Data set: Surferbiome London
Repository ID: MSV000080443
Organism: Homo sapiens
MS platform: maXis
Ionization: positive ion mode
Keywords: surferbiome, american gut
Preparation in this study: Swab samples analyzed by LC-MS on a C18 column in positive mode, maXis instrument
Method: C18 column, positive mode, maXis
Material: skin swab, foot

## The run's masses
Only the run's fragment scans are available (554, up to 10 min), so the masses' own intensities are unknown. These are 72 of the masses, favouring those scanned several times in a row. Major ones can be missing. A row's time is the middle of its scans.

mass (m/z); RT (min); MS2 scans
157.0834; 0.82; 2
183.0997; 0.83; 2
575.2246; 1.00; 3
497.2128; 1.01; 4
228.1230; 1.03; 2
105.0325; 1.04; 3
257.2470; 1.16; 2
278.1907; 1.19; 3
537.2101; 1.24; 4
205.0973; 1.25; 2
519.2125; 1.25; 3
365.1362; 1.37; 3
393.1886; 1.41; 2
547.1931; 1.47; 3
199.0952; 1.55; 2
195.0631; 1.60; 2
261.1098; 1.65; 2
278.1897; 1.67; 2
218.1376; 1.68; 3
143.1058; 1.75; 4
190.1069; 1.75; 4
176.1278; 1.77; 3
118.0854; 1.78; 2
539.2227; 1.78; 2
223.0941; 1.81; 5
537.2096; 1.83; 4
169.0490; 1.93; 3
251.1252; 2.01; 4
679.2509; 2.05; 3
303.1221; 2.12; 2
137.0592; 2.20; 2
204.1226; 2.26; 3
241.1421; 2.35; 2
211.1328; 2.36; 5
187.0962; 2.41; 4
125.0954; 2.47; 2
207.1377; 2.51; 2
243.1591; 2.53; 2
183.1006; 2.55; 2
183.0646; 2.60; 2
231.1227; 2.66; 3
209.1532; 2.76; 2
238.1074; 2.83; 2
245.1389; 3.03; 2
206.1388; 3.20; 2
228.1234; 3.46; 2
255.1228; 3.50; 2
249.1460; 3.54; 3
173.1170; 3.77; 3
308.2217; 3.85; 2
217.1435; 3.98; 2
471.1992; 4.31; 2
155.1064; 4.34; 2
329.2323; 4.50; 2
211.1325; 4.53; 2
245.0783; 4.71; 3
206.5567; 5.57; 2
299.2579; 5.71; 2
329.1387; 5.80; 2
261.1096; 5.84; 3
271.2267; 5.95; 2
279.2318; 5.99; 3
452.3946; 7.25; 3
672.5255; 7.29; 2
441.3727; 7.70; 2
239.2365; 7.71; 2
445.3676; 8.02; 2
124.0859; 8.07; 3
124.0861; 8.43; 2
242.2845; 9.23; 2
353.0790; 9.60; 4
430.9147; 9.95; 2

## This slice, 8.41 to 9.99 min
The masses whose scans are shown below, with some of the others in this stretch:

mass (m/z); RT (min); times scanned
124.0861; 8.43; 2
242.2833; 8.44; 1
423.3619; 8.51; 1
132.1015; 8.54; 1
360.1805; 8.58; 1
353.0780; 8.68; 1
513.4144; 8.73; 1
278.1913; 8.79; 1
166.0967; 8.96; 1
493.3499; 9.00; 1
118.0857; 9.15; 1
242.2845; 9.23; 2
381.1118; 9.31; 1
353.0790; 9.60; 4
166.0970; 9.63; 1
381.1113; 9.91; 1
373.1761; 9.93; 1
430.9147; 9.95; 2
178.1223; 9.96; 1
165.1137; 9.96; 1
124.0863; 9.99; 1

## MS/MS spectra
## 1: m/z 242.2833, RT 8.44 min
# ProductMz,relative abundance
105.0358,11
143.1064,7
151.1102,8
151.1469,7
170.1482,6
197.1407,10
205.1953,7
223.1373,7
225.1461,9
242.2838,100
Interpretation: Tentative composition C16H36N+. A better scan would help confirm this.

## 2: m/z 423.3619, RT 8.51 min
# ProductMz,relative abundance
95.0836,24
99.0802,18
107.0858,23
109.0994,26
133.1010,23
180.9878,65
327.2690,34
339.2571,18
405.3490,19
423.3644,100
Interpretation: Losses from the precursor: H2O to 405.3490. By mass alone: 133.1010 C10H13+, 107.0858 C8H11+, 99.0802 C6H11O+.

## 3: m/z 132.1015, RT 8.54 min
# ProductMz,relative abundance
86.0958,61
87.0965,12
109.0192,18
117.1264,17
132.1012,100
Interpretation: Tentatively Leucine, CC(C)CC(N)C(=O)O or a related isomer (C6H13NO2, [M+H]+). (p = 0.58). Likely class: Carboxylic acids and derivatives. A better scan would help confirm this.
Assigned peaks:
- 86.0958: C5H12N+ loss of CH2O2
- 132.1012: precursor

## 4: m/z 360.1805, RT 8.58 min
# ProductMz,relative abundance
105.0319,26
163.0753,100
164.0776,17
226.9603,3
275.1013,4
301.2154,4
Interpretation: Tentative composition C20H26NO5+. A better scan would help confirm this. (p = 0.81).
Assigned peaks:
- 163.0753: C10H11O2+ loss of C10H15NO3

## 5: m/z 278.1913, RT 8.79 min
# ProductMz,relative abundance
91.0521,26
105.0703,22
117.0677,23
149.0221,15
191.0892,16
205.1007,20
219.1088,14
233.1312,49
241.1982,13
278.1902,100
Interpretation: Composition C20H24N+; not identified further.

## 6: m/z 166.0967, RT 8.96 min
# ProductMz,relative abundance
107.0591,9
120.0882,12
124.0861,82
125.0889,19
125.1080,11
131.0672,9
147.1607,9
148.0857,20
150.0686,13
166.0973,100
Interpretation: Ion C8H12N3O+, likely [M+H]+ of C8H11N3O; structure open. A better scan would help confirm this. (p = 0.76).
Assigned peaks:
- 107.0591: C6H7N2+ loss of C2H5NO
- 124.0861: C6H10N3+ loss of C2H2O
- 148.0857: C8H10N3+ loss of H2O
- 166.0973: precursor

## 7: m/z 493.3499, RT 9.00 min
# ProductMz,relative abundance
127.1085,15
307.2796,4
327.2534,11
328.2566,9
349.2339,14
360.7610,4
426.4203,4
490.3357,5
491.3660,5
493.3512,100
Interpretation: Tentative composition C27H50NaO6+.

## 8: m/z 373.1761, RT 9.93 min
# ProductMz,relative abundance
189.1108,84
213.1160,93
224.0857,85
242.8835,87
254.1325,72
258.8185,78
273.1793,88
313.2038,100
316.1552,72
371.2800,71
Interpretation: Tentative composition C20H25N2O5+. Another ion of the same compound would help confirm this. Much of the strong signal is not assigned to this ion.

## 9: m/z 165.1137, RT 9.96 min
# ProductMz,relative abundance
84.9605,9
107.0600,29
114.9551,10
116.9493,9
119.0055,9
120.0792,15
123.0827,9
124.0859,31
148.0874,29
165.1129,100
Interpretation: Composition C8H13N4+; not identified further.

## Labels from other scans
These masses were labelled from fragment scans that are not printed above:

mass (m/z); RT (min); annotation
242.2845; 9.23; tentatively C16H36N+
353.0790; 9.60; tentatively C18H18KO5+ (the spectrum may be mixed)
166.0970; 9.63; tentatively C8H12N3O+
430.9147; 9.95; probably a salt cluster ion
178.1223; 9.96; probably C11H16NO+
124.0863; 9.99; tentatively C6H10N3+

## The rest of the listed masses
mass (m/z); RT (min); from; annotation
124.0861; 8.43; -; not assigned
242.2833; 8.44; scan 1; tentatively C16H36N+
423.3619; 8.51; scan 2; not assigned
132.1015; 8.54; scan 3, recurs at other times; tentatively Leucine or an isomer, C6H13NO2 [M+H]+ (perhaps background, or a peak's tail)
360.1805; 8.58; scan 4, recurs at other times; tentatively C20H26NO5+ (perhaps background, or a peak's tail)
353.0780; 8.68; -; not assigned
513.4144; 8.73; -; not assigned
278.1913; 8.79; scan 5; probably C20H24N+
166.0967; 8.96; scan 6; probably C8H11N3O [M+H]+
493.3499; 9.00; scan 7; tentatively C27H50NaO6+
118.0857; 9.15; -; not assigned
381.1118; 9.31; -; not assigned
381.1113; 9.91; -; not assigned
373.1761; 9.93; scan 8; tentatively C20H25N2O5+ (the spectrum may be mixed)
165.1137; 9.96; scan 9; probably C8H13N4+